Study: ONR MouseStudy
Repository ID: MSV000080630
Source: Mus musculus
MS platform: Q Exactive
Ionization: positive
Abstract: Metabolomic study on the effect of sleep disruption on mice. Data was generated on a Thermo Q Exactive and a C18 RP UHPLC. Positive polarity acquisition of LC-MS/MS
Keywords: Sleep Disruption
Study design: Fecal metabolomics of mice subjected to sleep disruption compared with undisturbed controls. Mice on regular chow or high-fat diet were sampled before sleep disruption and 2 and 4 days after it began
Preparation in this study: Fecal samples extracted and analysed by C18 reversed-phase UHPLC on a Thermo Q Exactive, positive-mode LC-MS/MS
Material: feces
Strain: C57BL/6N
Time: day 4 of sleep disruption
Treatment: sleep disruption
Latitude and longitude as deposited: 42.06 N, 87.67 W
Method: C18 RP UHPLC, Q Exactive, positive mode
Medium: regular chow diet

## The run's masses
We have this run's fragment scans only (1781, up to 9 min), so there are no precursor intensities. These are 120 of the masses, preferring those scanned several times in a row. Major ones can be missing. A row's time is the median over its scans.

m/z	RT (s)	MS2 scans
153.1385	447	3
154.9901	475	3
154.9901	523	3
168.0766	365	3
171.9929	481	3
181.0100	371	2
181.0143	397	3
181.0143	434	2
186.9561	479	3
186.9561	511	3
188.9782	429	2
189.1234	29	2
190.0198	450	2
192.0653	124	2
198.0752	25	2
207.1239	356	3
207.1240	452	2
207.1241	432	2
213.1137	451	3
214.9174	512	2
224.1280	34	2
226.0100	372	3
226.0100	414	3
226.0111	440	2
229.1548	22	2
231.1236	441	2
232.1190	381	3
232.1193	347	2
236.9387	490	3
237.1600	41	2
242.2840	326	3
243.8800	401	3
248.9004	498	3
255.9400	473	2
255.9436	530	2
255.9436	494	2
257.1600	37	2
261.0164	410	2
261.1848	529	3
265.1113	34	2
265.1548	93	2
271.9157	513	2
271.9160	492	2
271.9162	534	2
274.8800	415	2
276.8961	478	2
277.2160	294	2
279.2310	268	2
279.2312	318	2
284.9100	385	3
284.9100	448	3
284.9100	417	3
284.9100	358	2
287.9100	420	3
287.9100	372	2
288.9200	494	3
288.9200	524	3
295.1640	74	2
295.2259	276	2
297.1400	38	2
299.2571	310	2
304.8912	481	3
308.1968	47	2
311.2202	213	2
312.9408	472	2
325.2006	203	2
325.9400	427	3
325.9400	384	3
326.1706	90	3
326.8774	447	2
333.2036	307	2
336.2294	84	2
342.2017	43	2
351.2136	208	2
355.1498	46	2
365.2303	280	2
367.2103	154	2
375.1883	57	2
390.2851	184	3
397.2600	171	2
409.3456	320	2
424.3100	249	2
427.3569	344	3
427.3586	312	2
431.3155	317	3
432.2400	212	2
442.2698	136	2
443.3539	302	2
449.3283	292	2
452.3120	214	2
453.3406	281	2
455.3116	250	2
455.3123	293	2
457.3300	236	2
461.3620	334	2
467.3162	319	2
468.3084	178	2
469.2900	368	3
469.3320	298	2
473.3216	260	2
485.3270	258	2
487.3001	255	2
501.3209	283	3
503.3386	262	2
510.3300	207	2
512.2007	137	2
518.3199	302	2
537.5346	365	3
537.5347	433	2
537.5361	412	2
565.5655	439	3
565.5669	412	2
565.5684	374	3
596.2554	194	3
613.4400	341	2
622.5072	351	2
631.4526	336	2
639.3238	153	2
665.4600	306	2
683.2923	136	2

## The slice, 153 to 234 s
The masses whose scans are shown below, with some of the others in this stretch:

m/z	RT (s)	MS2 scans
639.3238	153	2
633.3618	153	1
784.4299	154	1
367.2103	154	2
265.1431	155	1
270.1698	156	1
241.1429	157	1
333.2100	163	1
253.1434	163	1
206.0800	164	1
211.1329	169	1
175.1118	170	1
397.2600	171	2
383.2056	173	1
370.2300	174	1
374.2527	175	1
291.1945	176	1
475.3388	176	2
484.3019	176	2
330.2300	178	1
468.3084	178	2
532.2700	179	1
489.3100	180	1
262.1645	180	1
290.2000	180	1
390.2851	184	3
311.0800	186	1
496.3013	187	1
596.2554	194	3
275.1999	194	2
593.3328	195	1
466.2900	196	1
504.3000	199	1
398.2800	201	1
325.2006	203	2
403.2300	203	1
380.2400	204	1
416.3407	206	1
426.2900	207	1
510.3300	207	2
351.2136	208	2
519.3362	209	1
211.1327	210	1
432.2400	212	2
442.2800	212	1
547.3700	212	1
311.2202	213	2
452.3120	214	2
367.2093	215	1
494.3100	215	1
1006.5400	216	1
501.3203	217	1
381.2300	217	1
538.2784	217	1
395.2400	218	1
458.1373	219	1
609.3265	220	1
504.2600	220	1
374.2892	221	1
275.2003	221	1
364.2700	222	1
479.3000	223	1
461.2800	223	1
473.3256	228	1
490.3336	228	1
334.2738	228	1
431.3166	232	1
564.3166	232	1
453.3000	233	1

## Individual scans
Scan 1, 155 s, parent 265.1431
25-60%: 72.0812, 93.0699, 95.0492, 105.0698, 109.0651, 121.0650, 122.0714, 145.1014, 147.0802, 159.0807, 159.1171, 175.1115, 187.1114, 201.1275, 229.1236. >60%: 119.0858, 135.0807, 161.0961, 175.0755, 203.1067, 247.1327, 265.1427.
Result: Neutral losses: H2O to 247.1327, 2 H2O to 229.1236, CH2O2 + H2O to 201.1275, C6H10O4 to 119.0858. By mass alone: 159.1171 C12H15+, 145.1014 C11H13+, 119.0858 C9H11+, 105.0698 C8H9+, 93.0699 C7H9+, 72.0812 C4H10N+.

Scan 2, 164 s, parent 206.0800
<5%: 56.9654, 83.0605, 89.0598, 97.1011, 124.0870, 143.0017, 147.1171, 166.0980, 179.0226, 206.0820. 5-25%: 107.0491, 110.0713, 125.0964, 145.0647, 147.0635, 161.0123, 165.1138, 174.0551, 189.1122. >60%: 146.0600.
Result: Ion formula probably C11H12NO3+. The call may need more than this one scan.
Structure candidates for C11H11NO3 [M+H]+, most likely first:
- Methyl oxindole-3-acetate, COC(=O)CC1C(=O)Nc2ccccc21: 0.29
- something else: 0.71
Peak assignments:
- 206.0820 C11H12NO3+ (precursor)
- 174.0551 C10H8NO2+ loss of CH4O
- 146.0600 C9H8NO+ loss of C2H4O2
- 145.0647 C10H9O+ loss of CH3NO2
- 107.0491 C7H7O+ loss of C4H5NO2

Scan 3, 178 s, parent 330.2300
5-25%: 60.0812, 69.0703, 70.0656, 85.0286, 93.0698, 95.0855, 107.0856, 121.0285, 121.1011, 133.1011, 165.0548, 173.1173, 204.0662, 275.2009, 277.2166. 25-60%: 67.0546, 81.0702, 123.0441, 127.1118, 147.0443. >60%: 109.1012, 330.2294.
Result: Tentative formulas, best first: C16H33N3O2P+ 0.17. By mass alone: 109.1012 C8H13+, 107.0856 C8H11+, 95.0855 C7H11+, 93.0698 C7H9+, 85.0286 C4H5O2+, 81.0702 C6H9+, 70.0656 C4H8N+, 69.0703 C5H9+, 67.0546 C5H7+, 60.0812 C3H10N+.

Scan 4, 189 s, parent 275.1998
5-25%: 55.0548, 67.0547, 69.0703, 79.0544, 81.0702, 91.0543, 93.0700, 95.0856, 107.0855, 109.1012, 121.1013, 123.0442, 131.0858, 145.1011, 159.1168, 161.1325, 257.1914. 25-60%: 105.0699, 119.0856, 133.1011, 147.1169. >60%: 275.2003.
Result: Level 4: C18H27O2+.
Peak assignments:
- 275.2003 C18H27O2+ (precursor)
- 257.1914 C18H25O+ loss of H2O
- 161.1325 C12H17+
- 159.1168 C12H15+
- 147.1169 C11H15+
- 145.1011 C11H13+
- 131.0858 C10H11+
- 123.0442 C7H7O2+
- 119.0856 C9H11+
- 109.1012 C8H13+
- 107.0855 C8H11+
- 105.0699 C8H9+
- 95.0856 C7H11+
- 93.0700 C7H9+
- 91.0543 C7H7+
- 81.0702 C6H9+
- 79.0544 C6H7+
- 69.0703 C5H9+
- 67.0547 C5H7+
- 55.0548 C4H7+

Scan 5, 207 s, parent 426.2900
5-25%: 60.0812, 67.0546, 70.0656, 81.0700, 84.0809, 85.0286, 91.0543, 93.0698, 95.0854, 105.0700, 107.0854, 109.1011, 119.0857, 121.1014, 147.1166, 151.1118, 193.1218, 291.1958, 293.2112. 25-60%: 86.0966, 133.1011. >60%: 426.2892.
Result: By mass alone: 147.1166 C11H15+, 119.0857 C9H11+, 109.1011 C8H13+, 107.0854 C8H11+, 105.0700 C8H9+, 95.0854 C7H11+, 93.0698 C7H9+, 91.0543 C7H7+, 86.0966 C5H12N+, 85.0286 C4H5O2+, 84.0809 C5H10N+, 81.0700 C6H9+, 70.0656 C4H8N+, 67.0546 C5H7+, 60.0812 C3H10N+.

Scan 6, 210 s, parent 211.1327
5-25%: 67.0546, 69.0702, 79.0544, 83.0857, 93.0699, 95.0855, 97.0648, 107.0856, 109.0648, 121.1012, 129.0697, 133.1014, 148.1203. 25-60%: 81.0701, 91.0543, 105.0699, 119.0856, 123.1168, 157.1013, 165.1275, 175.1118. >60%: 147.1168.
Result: Composition C12H19O3+; not identified further.
Peak assignments:
- 175.1118 C12H15O+ loss of 2 H2O
- 165.1275 C11H17O+ loss of CH2O2
- 157.1013 C12H13+ loss of 3 H2O
- 147.1168 C11H15+ loss of CH2O2 + H2O
- 129.0697 C10H9+
- 123.1168 C9H15+ loss of C3H4O3
- 119.0856 C9H11+ loss of C3H8O3
- 109.0648 C7H9O+
- 107.0856 C8H11+
- 105.0699 C8H9+
- 97.0648 C6H9O+
- 95.0855 C7H11+
- 93.0699 C7H9+
- 91.0543 C7H7+
- 83.0857 C6H11+
- 81.0701 C6H9+
- 79.0544 C6H7+
- 69.0702 C5H9+
- 67.0546 C5H7+

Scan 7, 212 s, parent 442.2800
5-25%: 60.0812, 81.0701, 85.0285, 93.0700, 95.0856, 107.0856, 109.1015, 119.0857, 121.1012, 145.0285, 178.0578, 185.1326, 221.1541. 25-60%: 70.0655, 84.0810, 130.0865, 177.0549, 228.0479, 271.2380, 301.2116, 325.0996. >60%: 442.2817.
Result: Ion formula probably C23H40NO7+. This ion alone may not settle the call.
Peak assignments:
- 442.2817 C23H40NO7+ (precursor)
- 221.1541 C14H21O2+
- 185.1326 C14H17+
- 177.0549 C10H9O3+
- 145.0285 C9H5O2+
- 119.0857 C9H11+
- 109.1015 C8H13+
- 107.0856 C8H11+
- 95.0856 C7H11+
- 93.0700 C7H9+
- 85.0285 C4H5O2+
- 81.0701 C6H9+

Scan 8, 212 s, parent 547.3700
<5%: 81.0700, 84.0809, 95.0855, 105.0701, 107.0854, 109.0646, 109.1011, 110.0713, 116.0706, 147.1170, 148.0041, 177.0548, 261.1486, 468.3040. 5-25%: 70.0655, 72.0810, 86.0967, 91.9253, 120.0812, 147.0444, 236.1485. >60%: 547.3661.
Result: By mass alone: 147.1170 C11H15+, 120.0812 C8H10N+, 116.0706 C5H10NO2+, 109.1011 C8H13+, 107.0854 C8H11+, 105.0701 C8H9+, 95.0855 C7H11+, 86.0967 C5H12N+, 84.0809 C5H10N+, 81.0700 C6H9+, 72.0810 C4H10N+, 70.0655 C4H8N+.

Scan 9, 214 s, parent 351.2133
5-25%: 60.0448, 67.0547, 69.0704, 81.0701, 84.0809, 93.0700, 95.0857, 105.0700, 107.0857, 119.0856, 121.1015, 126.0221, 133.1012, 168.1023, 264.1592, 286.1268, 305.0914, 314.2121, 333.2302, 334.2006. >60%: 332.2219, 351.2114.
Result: By mass alone: 119.0856 C9H11+, 107.0857 C8H11+, 105.0700 C8H9+, 95.0857 C7H11+, 93.0700 C7H9+, 84.0809 C5H10N+, 81.0701 C6H9+, 69.0704 C5H9+, 67.0547 C5H7+, 60.0448 C2H6NO+.

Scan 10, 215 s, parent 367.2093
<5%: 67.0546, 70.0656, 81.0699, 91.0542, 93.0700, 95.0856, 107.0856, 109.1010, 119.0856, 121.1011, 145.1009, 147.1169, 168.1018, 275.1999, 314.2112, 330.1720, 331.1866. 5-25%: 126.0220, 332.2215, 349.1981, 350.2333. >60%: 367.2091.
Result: Neutral losses: H2O to 349.1981. By mass alone: 147.1169 C11H15+, 145.1009 C11H13+, 119.0856 C9H11+, 109.1010 C8H13+, 107.0856 C8H11+, 95.0856 C7H11+, 93.0700 C7H9+, 91.0542 C7H7+, 81.0699 C6H9+, 70.0656 C4H8N+, 67.0546 C5H7+.

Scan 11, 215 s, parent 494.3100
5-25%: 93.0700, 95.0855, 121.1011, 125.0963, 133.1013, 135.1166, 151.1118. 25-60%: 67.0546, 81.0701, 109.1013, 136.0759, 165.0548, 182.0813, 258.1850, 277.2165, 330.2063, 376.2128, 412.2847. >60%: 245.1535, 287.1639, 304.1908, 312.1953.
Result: Likely formula C27H43NO7 ([M+H]+, ion C27H44NO7+).
Peak assignments:
- 412.2847 C26H38NO3+
- 376.2128 C21H30NO5+
- 330.2063 C20H28NO3+
- 312.1953 C17H28O5+•
- 304.1908 C18H26NO3+
- 287.1639 C18H23O3+
- 277.2165 C18H29O2+
- 258.1850 C17H24NO+
- 245.1535 C16H21O2+
- 182.0813 C9H12NO3+
- 165.0548 C9H9O3+
- 151.1118 C10H15O+
- 136.0759 C8H10NO+
- 135.1166 C10H15+
- 125.0963 C8H13O+
- 109.1013 C8H13+
- 95.0855 C7H11+
- 93.0700 C7H9+
- 81.0701 C6H9+
- 67.0546 C5H7+

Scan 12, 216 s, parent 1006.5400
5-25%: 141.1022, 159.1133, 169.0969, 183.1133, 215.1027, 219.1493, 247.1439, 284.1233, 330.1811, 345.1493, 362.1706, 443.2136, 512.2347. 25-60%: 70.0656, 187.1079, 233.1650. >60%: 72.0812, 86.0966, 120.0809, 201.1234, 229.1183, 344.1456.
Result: Likely formula C47H75N9O15 ([M+H]+, ion C47H76N9O15+).
Peak assignments:
- 247.1439 C14H19N2O2+
- 233.1650 C14H21N2O+
- 219.1493 C13H19N2O+
- 201.1234 C9H17N2O3+
- 187.1079 C8H15N2O3+
- 183.1133 C9H15N2O2+
- 169.0969 C8H13N2O2+
- 159.1133 C7H15N2O2+
- 141.1022 C7H13N2O+
- 120.0809 C8H10N+
- 86.0966 C5H12N+
- 72.0812 C4H10N+
- 70.0656 C4H8N+

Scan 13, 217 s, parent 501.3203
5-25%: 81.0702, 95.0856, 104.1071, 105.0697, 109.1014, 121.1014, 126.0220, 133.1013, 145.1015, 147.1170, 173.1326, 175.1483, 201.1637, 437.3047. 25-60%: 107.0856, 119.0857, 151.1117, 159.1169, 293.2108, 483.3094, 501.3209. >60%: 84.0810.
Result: Tentative formulas, best first: C25H45N2O8+ 0.09. Neutral losses: H2O to 483.3094, CH2O2 + H2O to 437.3047. By mass alone: 173.1326 C13H17+, 159.1169 C12H15+, 147.1170 C11H15+, 145.1015 C11H13+, 119.0857 C9H11+, 109.1014 C8H13+, 107.0856 C8H11+, 105.0697 C8H9+, 104.1071 C5H14NO+, 95.0856 C7H11+, 84.0810 C5H10N+, 81.0702 C6H9+.

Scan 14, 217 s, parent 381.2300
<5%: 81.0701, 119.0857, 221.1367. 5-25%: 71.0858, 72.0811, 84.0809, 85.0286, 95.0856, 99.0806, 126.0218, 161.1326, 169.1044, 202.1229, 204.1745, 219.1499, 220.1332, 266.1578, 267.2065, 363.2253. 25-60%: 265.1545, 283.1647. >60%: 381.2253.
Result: By mass alone: 161.1326 C12H17+, 119.0857 C9H11+, 95.0856 C7H11+, 85.0286 C4H5O2+, 84.0809 C5H10N+, 81.0701 C6H9+, 72.0811 C4H10N+, 71.0858 C5H11+.

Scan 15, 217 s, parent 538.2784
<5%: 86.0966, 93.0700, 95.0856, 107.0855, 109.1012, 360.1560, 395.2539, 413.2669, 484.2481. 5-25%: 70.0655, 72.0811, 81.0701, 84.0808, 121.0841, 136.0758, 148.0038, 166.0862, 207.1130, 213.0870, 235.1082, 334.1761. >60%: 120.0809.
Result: By mass alone: 120.0809 C8H10N+, 84.0808 C5H10N+, 81.0701 C6H9+, 72.0811 C4H10N+, 70.0655 C4H8N+.

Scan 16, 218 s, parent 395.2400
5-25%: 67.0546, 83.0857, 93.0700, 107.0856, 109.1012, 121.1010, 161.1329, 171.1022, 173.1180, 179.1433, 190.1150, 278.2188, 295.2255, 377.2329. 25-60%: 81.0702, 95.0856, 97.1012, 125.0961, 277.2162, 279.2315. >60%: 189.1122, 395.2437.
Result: Likely formula C20H36O6 ([M+Na]+, ion C20H36NaO6+). A better scan would help confirm this.
Peak assignments:
- 395.2437 C20H36NaO6+ (precursor)
- 377.2329 C20H34NaO5+ loss of H2O
- 277.2162 C18H29O2+
- 189.1122 C9H17O4+
- 179.1433 C12H19O+
- 173.1180 C9H17O3+
- 171.1022 C9H15O3+
- 161.1329 C12H17+
- 125.0961 C8H13O+
- 109.1012 C8H13+
- 107.0856 C8H11+
- 97.1012 C7H13+
- 95.0856 C7H11+
- 93.0700 C7H9+
- 83.0857 C6H11+
- 81.0702 C6H9+
- 67.0546 C5H7+

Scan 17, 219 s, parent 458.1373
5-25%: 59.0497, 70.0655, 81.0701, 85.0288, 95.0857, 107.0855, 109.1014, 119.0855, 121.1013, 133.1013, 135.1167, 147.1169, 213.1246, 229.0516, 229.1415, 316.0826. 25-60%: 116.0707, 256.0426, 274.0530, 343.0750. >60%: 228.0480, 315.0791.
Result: Tentative formulas, best first: C22H24N3O6S+ 0.28. By mass alone: 147.1169 C11H15+, 135.1167 C10H15+, 119.0855 C9H11+, 116.0707 C5H10NO2+, 109.1014 C8H13+, 107.0855 C8H11+, 95.0857 C7H11+, 85.0288 C4H5O2+, 81.0701 C6H9+, 70.0655 C4H8N+, 59.0497 C3H7O+.

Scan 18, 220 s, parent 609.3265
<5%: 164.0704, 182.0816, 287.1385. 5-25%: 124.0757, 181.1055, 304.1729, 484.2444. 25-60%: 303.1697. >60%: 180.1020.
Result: Ion formula probably C33H45N4O7+.
Peak assignments:
- 484.2444 C26H34N3O6+
- 303.1697 C17H23N2O3+
- 182.0816 C9H12NO3+
- 180.1020 C10H14NO2+
- 164.0704 C9H10NO2+
- 124.0757 C7H10NO+

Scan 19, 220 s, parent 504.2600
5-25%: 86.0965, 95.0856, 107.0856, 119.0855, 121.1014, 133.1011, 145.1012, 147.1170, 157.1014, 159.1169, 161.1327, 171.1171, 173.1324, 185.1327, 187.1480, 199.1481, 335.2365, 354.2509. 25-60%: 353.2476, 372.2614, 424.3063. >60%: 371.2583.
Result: Composition C24H42NO8S+; not identified further. A better scan would help confirm this.

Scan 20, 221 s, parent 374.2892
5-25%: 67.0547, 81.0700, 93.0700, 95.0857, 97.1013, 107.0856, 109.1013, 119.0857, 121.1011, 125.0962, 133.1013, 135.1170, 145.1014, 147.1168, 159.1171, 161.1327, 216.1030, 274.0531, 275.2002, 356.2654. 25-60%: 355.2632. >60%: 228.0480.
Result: Ion formula probably C20H40NO5+.
Peak assignments:
- 275.2002 C18H27O2+
- 161.1327 C12H17+
- 159.1171 C12H15+
- 147.1168 C11H15+
- 145.1014 C11H13+
- 135.1170 C10H15+
- 125.0962 C8H13O+
- 119.0857 C9H11+
- 109.1013 C8H13+
- 107.0856 C8H11+
- 97.1013 C7H13+
- 95.0857 C7H11+
- 93.0700 C7H9+
- 81.0700 C6H9+
- 67.0547 C5H7+

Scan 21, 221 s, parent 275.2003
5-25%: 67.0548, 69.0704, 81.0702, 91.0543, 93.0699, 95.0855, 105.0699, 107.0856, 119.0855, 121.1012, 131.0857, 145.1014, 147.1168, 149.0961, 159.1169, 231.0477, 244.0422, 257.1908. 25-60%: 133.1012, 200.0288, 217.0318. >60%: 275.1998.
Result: Neutral losses: H2O to 257.1908. By mass alone: 159.1169 C12H15+, 147.1168 C11H15+, 145.1014 C11H13+, 131.0857 C10H11+, 119.0855 C9H11+, 107.0856 C8H11+, 105.0699 C8H9+, 95.0855 C7H11+, 93.0699 C7H9+, 91.0543 C7H7+, 81.0702 C6H9+, 69.0704 C5H9+, 67.0548 C5H7+.

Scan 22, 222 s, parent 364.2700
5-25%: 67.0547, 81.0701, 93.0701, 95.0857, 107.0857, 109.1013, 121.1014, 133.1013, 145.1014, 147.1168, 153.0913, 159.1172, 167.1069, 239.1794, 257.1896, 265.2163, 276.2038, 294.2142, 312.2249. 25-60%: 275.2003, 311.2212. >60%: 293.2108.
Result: Likely formula C18H34O6 ([M+NH4]+, ion C18H38NO6+). Likely class: Fatty Acyls.
Structure candidates for C18H34O6 [M+NH4]+, most likely first:
- Phloionic acid, O=C(O)CCCCCCCC(O)C(O)CCCCCCCC(=O)O: 0.46
- something else: 0.54
Peak assignments:
- 311.2212 C18H31O4+ loss of 2 H2O + NH3
- 293.2108 C18H29O3+
- 275.2003 C18H27O2+
- 265.2163 C17H29O2+
- 167.1069 C10H15O2+
- 159.1172 C12H15+
- 153.0913 C9H13O2+
- 147.1168 C11H15+
- 145.1014 C11H13+
- 109.1013 C8H13+
- 107.0857 C8H11+
- 95.0857 C7H11+
- 93.0701 C7H9+
- 81.0701 C6H9+
- 67.0547 C5H7+

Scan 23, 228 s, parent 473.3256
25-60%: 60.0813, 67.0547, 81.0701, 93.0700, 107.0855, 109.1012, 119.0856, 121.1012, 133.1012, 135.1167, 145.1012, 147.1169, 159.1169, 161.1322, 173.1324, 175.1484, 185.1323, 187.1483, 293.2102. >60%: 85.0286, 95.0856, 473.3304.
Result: Composition C29H45O5+; not identified further.
Peak assignments:
- 473.3304 C29H45O5+ (precursor)
- 293.2102 C18H29O3+
- 187.1483 C14H19+
- 185.1323 C14H17+
- 175.1484 C13H19+
- 173.1324 C13H17+
- 161.1322 C12H17+
- 159.1169 C12H15+
- 147.1169 C11H15+
- 145.1012 C11H13+
- 135.1167 C10H15+
- 119.0856 C9H11+
- 109.1012 C8H13+
- 107.0855 C8H11+
- 95.0856 C7H11+
- 93.0700 C7H9+
- 85.0286 C4H5O2+
- 81.0701 C6H9+
- 67.0547 C5H7+

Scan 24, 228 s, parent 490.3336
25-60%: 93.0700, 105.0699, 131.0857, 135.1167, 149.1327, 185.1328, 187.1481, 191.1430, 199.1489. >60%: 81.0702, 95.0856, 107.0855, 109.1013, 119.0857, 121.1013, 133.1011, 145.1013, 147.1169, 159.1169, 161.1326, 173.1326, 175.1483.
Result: Tentative formulas, best first: C29H48NO3S+ 0.22; C32H44NO3+ 0.10. By mass alone: 173.1326 C13H17+, 161.1326 C12H17+, 159.1169 C12H15+, 149.1327 C11H17+, 147.1169 C11H15+, 145.1013 C11H13+, 135.1167 C10H15+, 131.0857 C10H11+, 119.0857 C9H11+, 109.1013 C8H13+, 107.0855 C8H11+, 105.0699 C8H9+, 95.0856 C7H11+, 93.0700 C7H9+, 81.0702 C6H9+.

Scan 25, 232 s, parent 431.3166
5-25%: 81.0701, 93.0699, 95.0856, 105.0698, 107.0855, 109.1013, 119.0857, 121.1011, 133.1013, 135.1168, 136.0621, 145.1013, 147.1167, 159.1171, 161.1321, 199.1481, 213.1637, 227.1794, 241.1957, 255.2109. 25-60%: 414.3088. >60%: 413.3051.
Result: Composition C27H43O4+; not identified further. Likely class: Steroids and steroid derivatives.
Peak assignments:
- 413.3051 C27H41O3+ loss of H2O
- 255.2109 C19H27+
- 241.1957 C18H25+
- 227.1794 C17H23+
- 213.1637 C16H21+
- 199.1481 C15H19+
- 161.1321 C12H17+
- 159.1171 C12H15+
- 147.1167 C11H15+
- 145.1013 C11H13+
- 135.1168 C10H15+
- 119.0857 C9H11+
- 109.1013 C8H13+
- 107.0855 C8H11+
- 105.0698 C8H9+
- 95.0856 C7H11+
- 93.0699 C7H9+
- 81.0701 C6H9+

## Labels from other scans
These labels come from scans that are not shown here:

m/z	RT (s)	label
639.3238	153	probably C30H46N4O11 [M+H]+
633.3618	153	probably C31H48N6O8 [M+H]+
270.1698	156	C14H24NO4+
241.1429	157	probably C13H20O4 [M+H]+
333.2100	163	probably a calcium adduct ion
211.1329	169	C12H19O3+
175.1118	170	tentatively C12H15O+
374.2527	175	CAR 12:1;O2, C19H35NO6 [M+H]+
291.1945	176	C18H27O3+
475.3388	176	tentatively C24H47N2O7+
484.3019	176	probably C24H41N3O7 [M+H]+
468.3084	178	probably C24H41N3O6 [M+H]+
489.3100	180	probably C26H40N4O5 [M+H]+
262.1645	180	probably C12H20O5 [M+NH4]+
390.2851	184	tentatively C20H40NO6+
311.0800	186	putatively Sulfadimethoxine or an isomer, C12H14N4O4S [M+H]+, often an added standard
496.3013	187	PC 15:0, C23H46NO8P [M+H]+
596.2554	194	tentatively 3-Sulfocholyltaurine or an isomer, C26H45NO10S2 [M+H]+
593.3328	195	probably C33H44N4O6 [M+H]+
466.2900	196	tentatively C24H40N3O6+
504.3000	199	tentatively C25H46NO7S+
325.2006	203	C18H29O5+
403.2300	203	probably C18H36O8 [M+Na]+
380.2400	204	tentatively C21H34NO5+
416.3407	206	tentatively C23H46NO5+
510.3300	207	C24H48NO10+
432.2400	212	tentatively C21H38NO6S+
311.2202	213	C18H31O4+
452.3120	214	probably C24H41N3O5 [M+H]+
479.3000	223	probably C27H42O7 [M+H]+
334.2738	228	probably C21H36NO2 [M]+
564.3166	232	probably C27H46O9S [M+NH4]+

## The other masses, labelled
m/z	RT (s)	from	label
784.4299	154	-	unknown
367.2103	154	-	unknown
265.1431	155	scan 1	unknown
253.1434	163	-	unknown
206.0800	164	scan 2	tentatively C11H12NO3+
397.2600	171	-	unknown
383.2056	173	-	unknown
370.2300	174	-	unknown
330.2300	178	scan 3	unknown
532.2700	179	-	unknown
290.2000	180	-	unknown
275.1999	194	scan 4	C18H27O2+
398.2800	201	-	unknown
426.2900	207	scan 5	unknown
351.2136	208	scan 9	unknown
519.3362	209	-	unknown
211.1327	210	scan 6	C12H19O3+
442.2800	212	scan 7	tentatively C23H40NO7+
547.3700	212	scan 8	unknown
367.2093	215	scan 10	unknown
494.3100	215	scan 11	probably C27H43NO7 [M+H]+
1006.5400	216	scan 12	probably C47H75N9O15 [M+H]+
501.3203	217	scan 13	unknown
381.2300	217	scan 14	unknown
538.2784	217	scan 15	unknown
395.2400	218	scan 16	probably C20H36O6 [M+Na]+
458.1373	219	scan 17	unknown
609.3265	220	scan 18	tentatively C33H45N4O7+
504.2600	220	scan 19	probably C24H42NO8S+
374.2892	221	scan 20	tentatively C20H40NO5+
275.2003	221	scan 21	unknown
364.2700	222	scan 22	probably C18H34O6 [M+NH4]+
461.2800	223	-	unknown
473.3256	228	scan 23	C29H45O5+
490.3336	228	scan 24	unknown
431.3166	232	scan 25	C27H43O4+
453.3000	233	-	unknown